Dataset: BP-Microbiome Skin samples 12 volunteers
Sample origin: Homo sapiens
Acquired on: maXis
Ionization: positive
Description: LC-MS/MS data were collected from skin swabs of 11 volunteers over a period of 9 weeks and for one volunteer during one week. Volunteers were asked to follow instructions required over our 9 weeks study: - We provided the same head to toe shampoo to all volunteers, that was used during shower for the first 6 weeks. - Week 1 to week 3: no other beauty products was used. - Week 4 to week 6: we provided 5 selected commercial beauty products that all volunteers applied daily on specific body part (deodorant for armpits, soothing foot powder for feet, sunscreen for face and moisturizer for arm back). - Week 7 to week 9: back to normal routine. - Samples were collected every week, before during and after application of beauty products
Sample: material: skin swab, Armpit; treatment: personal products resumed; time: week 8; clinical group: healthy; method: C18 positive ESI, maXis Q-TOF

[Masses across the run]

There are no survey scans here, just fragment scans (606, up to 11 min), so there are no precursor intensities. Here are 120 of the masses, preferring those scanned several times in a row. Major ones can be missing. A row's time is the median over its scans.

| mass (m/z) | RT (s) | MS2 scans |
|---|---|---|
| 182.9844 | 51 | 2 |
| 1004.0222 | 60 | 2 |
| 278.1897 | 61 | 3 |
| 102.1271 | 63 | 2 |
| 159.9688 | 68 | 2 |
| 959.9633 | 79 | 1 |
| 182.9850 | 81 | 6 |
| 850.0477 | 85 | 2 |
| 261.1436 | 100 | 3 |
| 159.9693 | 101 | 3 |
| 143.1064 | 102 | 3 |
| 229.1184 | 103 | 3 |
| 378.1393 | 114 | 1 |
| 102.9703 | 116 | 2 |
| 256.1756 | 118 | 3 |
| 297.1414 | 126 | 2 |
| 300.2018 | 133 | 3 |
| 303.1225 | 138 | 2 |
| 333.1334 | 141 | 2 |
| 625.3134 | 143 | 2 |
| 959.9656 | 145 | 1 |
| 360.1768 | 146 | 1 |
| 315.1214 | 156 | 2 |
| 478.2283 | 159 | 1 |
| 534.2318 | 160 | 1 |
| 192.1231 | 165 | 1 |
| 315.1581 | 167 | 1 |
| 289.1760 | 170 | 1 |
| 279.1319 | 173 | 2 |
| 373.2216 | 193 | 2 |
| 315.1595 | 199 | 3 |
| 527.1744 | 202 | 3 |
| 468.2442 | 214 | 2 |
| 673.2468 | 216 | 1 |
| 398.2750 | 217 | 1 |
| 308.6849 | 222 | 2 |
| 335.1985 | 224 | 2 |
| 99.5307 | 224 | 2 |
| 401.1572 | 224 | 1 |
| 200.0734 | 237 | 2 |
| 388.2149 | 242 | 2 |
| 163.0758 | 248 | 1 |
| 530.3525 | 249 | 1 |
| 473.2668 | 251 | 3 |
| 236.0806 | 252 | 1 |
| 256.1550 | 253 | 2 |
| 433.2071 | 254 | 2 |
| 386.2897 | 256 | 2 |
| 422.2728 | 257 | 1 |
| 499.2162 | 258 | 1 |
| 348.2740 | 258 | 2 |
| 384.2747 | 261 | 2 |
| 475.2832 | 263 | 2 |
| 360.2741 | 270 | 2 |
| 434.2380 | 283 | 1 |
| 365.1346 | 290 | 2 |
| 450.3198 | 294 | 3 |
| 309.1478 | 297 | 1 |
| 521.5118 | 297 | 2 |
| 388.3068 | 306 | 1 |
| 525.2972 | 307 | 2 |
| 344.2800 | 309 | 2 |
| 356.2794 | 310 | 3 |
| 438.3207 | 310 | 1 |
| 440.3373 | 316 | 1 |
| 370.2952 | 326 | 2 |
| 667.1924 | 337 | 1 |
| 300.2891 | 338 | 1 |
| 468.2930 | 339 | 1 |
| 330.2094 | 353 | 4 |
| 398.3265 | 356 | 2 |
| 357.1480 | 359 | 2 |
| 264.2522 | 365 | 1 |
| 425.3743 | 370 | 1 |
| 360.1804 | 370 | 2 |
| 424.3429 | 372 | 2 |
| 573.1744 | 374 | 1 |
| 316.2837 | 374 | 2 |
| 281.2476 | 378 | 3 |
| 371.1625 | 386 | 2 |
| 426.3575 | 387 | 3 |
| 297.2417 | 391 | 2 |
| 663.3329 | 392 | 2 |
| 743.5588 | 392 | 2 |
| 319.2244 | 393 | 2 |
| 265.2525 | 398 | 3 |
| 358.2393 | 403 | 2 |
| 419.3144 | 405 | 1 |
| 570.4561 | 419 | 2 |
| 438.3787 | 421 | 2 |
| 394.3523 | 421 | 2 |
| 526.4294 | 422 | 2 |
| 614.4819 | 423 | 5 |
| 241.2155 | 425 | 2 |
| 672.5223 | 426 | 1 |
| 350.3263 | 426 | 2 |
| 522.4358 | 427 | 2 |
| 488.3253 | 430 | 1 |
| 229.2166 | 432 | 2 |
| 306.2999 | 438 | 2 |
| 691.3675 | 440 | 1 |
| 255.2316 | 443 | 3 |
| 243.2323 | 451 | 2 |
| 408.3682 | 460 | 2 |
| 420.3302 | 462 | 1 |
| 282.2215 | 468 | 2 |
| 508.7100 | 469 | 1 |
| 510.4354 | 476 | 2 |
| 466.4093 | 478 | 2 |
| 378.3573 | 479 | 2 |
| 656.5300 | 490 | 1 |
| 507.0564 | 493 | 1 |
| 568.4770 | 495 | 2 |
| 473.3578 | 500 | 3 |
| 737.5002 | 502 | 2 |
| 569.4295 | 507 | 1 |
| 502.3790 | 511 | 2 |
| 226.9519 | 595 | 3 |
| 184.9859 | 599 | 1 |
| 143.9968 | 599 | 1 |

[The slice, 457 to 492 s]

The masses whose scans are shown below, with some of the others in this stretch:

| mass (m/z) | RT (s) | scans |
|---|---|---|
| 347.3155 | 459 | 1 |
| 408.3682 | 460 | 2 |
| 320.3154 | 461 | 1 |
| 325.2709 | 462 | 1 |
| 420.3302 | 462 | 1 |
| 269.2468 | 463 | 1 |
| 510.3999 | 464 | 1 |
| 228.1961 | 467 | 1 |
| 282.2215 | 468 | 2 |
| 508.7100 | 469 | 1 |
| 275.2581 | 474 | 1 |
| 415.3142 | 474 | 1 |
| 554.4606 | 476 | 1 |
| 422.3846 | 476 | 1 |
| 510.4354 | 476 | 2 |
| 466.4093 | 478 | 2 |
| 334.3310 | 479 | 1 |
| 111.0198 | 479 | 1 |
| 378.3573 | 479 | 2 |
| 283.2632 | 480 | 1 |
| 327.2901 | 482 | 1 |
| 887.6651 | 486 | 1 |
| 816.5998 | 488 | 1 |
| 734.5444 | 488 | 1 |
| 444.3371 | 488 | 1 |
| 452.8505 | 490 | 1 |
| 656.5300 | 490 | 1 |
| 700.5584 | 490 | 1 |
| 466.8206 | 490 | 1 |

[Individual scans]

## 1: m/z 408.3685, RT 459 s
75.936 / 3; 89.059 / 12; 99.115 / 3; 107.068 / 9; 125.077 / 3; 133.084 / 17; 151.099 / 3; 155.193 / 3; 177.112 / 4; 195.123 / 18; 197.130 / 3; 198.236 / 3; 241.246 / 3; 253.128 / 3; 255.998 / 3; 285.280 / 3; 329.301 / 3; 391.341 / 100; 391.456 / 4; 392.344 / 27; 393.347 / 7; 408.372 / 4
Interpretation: Ion C22H50NO5+, likely [M+NH4]+ of C22H46O5; structure open. This scan alone may not settle the call.
Possible structures for C22H46O5 [M+NH4]+ (probability):
  2-[2-[2-(2-tetradecoxyethoxy)ethoxy]ethoxy]ethanol, CCCCCCCCCCCCCCOCCOCCOCCOCCO 24%
  not listed 76%
Peaks:
  408.372 = C22H50NO5+ (precursor)
  391.341 = C22H47O5+ (NH3 lost)
  195.123 = C8H19O5+

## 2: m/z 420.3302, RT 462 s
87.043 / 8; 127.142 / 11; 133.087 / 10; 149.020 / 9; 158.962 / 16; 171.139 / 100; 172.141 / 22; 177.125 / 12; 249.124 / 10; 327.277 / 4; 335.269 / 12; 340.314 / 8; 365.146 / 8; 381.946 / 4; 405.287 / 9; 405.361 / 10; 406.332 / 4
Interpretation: Tentatively Triethylene glycol bis(2-ethylhexanoate), CCCCC(CC)C(=O)OCCOCCOCCOC(=O)C(CC)CCCC (C22H42O6, [M+NH4]+). This scan alone may not settle the call.
Possible structures for C22H42O6 [M+NH4]+ (probability):
  Triethylene glycol bis(2-ethylhexanoate), CCCCC(CC)C(=O)OCCOCCOCCOC(=O)C(CC)CCCC 53%
  2-[2-(2-octanoyloxyethoxy)ethoxy]ethyl octanoate, CCCCCCCC(=O)OCCOCCOCCOC(=O)CCCCCCC 10%
  not listed 37%
Peaks:
  171.139 = C10H19O2+
  87.043 = C4H7O2+

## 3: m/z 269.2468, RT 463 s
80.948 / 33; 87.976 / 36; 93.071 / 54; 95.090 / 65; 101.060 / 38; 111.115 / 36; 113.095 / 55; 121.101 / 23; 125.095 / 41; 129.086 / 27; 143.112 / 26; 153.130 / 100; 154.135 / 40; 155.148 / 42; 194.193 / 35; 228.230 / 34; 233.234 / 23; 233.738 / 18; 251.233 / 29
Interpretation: Best ion formula, uncertain: C17H33O2+. Much of the strong signal is not assigned to this ion.

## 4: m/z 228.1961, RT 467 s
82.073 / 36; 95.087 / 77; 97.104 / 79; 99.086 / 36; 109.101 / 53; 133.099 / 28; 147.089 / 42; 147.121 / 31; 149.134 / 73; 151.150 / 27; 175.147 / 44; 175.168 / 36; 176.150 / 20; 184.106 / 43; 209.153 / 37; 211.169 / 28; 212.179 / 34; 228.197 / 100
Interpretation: Composition C13H26NO2+; not identified further.

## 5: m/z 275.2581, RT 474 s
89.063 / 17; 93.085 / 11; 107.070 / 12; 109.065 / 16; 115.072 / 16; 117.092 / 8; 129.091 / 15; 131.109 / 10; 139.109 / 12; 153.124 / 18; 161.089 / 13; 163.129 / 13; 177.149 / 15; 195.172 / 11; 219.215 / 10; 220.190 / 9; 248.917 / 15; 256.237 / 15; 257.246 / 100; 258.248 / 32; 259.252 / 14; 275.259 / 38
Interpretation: Best ion formula, uncertain: C16H35O3+.

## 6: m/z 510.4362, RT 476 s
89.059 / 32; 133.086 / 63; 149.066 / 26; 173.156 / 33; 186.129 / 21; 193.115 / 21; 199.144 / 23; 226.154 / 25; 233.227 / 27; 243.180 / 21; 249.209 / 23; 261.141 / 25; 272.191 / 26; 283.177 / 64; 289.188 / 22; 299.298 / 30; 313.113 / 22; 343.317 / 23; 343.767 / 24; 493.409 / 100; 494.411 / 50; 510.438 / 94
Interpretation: Composition C27H60NO7+; not identified further. This scan alone may not settle the call.

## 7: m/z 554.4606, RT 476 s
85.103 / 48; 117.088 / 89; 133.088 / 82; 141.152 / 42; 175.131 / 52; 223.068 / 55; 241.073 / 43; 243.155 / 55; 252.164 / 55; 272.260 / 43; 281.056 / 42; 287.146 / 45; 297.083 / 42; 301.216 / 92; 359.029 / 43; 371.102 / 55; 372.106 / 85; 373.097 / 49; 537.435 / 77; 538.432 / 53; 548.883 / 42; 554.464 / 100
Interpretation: Composition C29H64NO8+; not identified further. This scan alone may not settle the call. Much of the strong signal is not assigned to this ion.

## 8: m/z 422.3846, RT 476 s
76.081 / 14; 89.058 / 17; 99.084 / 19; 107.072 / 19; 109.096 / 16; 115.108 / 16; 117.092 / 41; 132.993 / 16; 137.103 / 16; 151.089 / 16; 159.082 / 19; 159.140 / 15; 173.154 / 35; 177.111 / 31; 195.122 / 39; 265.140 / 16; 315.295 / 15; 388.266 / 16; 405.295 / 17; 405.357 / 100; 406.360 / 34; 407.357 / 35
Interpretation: Best ion formula, uncertain: C23H52NO5+. This scan alone may not settle the call. Much of the strong signal is not assigned to this ion.

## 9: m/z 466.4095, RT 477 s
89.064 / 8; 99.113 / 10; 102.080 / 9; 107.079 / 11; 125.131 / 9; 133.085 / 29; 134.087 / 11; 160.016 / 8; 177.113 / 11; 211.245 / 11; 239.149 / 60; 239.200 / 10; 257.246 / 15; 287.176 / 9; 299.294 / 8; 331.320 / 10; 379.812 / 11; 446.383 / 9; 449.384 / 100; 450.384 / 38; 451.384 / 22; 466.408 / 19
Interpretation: Best ion formula, uncertain: C25H56NO6+. Another ion of the same compound would help confirm this.
Peaks:
  466.408 = C25H56NO6+ (precursor)
  449.384 = C25H53O6+ (NH3 lost)
  331.320 = C20H43O3+
  239.200 = C15H27O2+
  239.149 = C10H23O6+

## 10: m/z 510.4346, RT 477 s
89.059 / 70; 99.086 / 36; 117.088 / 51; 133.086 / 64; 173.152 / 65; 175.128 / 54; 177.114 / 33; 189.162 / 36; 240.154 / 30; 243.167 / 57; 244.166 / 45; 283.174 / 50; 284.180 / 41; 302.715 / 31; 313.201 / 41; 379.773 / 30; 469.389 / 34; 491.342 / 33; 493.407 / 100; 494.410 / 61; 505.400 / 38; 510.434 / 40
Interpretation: Best ion formula, uncertain: C27H60NO7+. Another ion of the same compound would help confirm this.

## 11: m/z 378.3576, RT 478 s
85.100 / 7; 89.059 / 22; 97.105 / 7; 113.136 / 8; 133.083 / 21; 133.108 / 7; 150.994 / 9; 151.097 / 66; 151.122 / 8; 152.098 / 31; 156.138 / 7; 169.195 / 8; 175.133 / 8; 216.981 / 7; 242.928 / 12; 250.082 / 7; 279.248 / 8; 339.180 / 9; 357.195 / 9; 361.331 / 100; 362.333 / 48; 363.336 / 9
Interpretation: Ion C21H48NO4+, likely [M+NH4]+ of C21H44O4; structure open. This scan alone may not settle the call.
Possible structures for C21H44O4 [M+NH4]+ (probability):
  2-[2-(2-pentadecoxyethoxy)ethoxy]ethanol, CCCCCCCCCCCCCCCOCCOCCOCCO 28%
  not listed 72%
Peaks:
  361.331 = C21H45O4+ (NH3 lost)
  175.133 = C9H19O3+
  169.195 = C12H25+
  156.138 = C9H18NO+
  151.097 = C6H15O4+
  85.100 = C6H13+

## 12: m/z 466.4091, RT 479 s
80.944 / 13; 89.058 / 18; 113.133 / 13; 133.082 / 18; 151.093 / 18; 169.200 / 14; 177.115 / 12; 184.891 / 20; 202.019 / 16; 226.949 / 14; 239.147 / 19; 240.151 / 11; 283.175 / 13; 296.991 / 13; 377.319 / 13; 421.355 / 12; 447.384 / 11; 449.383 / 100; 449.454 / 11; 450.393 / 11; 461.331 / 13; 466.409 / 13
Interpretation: Best ion formula, uncertain: C25H56NO6+. This scan alone may not settle the call.

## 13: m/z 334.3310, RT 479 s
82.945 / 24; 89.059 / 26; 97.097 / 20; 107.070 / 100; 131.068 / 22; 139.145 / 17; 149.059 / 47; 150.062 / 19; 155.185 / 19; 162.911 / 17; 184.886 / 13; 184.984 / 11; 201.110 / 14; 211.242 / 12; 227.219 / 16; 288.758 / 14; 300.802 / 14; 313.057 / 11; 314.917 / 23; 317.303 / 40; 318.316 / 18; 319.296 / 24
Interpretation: Best ion formula, uncertain: C19H44NO3+. This scan alone may not settle the call. Much of the strong signal is not assigned to this ion.

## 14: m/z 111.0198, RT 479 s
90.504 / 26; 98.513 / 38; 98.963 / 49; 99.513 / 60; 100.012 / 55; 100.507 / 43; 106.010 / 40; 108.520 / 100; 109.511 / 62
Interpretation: Best ion formula, uncertain: C2H8O3P+. This scan alone may not settle the call. Much of the strong signal is not assigned to this ion.

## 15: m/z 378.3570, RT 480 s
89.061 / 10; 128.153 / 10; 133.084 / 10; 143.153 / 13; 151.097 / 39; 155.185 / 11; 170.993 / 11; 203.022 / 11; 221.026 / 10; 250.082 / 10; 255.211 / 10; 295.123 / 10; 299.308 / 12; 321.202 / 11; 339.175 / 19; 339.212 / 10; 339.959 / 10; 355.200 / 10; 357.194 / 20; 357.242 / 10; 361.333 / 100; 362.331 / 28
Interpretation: Best ion formula, uncertain: C21H48NO4+. This scan alone may not settle the call. Much of the strong signal is not assigned to this ion.

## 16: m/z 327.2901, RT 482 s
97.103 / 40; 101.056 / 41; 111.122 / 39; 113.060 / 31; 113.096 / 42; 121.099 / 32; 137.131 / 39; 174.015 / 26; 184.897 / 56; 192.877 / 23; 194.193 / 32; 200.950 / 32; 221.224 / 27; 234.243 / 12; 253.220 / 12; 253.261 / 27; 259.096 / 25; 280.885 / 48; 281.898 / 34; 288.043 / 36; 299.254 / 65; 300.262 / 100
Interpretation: Best ion formula, uncertain: C20H39O3+. Another ion of the same compound would help confirm this. Much of the strong signal is not assigned to this ion.

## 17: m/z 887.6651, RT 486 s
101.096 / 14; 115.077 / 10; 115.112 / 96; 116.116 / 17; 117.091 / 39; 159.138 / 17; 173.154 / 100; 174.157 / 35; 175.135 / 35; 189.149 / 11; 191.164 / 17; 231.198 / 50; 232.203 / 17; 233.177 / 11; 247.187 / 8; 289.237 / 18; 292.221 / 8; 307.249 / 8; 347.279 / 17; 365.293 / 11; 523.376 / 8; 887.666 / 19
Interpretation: Best ion formula, uncertain: C46H95O15+.
Possible structures for C46H94O15 [M+H]+ (probability):
  CCCCOCC(C)OCC(C)OCC(C)OCC(C)OCC(C)OCC(C)OCC(C)OCC(C)OCC(C)OCC(C)OCC(C)OCC(C)OCC(C)OCC(C)O 37%
  CCCCOC(C)COC(C)COC(C)COC(C)COC(C)COC(C)COC(C)COC(C)COC(C)COC(C)COC(C)COC(C)COC(C)COC(C)CO 14%
  not listed 49%
Peaks:
  887.666 = C46H95O15+ (precursor)
  347.279 = C19H39O5+
  307.249 = C16H35O5+
  289.237 = C16H33O4+
  233.177 = C12H25O4+
  191.164 = C10H23O3+
  189.149 = C10H21O3+
  173.154 = C10H21O2+
  159.138 = C9H19O2+
  117.091 = C6H13O2+
  115.112 = C7H15O+
  115.077 = C6H11O2+
  101.096 = C6H13O+

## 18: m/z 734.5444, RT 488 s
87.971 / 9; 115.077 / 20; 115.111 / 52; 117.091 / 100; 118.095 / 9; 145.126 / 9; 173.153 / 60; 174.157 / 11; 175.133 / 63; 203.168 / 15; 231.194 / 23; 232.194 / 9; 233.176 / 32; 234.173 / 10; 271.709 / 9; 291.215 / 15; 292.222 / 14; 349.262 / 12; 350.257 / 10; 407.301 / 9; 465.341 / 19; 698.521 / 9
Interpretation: Fragments with one fitting formula: 115.077 C6H11O2+.

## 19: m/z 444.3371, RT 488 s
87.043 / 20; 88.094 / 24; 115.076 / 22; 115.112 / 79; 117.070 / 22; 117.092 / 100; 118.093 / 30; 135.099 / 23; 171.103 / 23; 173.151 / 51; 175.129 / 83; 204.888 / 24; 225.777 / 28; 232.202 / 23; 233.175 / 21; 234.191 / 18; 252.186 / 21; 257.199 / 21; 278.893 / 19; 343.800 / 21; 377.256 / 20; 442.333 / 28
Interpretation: Fragments with one fitting formula: 117.070 C9H9+, 87.043 C4H7O2+.

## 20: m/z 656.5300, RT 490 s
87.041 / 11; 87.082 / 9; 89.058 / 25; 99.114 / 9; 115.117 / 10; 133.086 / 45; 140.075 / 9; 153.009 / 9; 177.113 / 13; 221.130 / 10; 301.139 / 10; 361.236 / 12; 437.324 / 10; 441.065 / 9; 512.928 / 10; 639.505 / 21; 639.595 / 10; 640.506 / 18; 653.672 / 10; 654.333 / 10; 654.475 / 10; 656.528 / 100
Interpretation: Best ion formula, uncertain: C34H74NO10+.

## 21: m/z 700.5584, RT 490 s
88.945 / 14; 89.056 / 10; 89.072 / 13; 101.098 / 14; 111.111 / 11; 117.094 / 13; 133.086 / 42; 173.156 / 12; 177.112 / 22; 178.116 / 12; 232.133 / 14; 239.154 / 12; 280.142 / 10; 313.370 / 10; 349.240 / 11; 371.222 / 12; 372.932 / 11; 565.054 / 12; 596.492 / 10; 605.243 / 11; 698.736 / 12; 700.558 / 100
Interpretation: Best ion formula, uncertain: C36H78NO11+.

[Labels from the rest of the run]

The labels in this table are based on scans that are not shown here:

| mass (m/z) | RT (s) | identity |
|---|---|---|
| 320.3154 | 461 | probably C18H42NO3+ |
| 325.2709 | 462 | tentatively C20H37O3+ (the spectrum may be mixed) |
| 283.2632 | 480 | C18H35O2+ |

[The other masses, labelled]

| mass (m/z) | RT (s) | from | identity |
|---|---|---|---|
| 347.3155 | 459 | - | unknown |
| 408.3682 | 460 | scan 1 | probably C22H46O5 [M+NH4]+ |
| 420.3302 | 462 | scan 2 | tentatively Triethylene glycol bis(2-ethylhexanoate), C22H42O6 [M+NH4]+, usually a lab contaminant |
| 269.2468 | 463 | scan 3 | tentatively C17H33O2+ (the spectrum may be mixed) |
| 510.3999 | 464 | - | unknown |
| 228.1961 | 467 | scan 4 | probably C13H26NO2+ |
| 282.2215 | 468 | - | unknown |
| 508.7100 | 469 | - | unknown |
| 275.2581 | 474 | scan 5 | tentatively C16H35O3+ |
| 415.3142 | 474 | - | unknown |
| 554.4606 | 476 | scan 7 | probably C29H64NO8+ (the spectrum may be mixed), in a PEG-type series, so probably a contaminant |
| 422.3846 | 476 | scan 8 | tentatively C23H52NO5+ (the spectrum may be mixed), in a PEG-type series, so probably a contaminant |
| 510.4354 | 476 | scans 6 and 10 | probably C27H60NO7+, in a PEG-type series, so probably a contaminant |
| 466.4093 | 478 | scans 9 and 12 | tentatively C25H56NO6+, in a PEG-type series, so probably a contaminant |
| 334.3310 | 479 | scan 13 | tentatively C19H44NO3+ (the spectrum may be mixed), in a PEG-type series, so probably a contaminant |
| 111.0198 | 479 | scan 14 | tentatively C2H8O3P+ (the spectrum may be mixed) |
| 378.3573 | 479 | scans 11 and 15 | probably C21H44O4 [M+NH4]+, in a PEG-type series, so probably a contaminant |
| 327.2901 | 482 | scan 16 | tentatively C20H39O3+ (the spectrum may be mixed) |
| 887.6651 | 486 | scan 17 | tentatively C46H95O15+ |
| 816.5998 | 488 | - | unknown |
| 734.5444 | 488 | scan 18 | unknown |
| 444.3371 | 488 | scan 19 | unknown |
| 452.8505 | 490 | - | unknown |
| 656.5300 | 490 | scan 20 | tentatively C34H74NO10+ |
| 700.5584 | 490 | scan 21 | tentatively C36H78NO11+ |
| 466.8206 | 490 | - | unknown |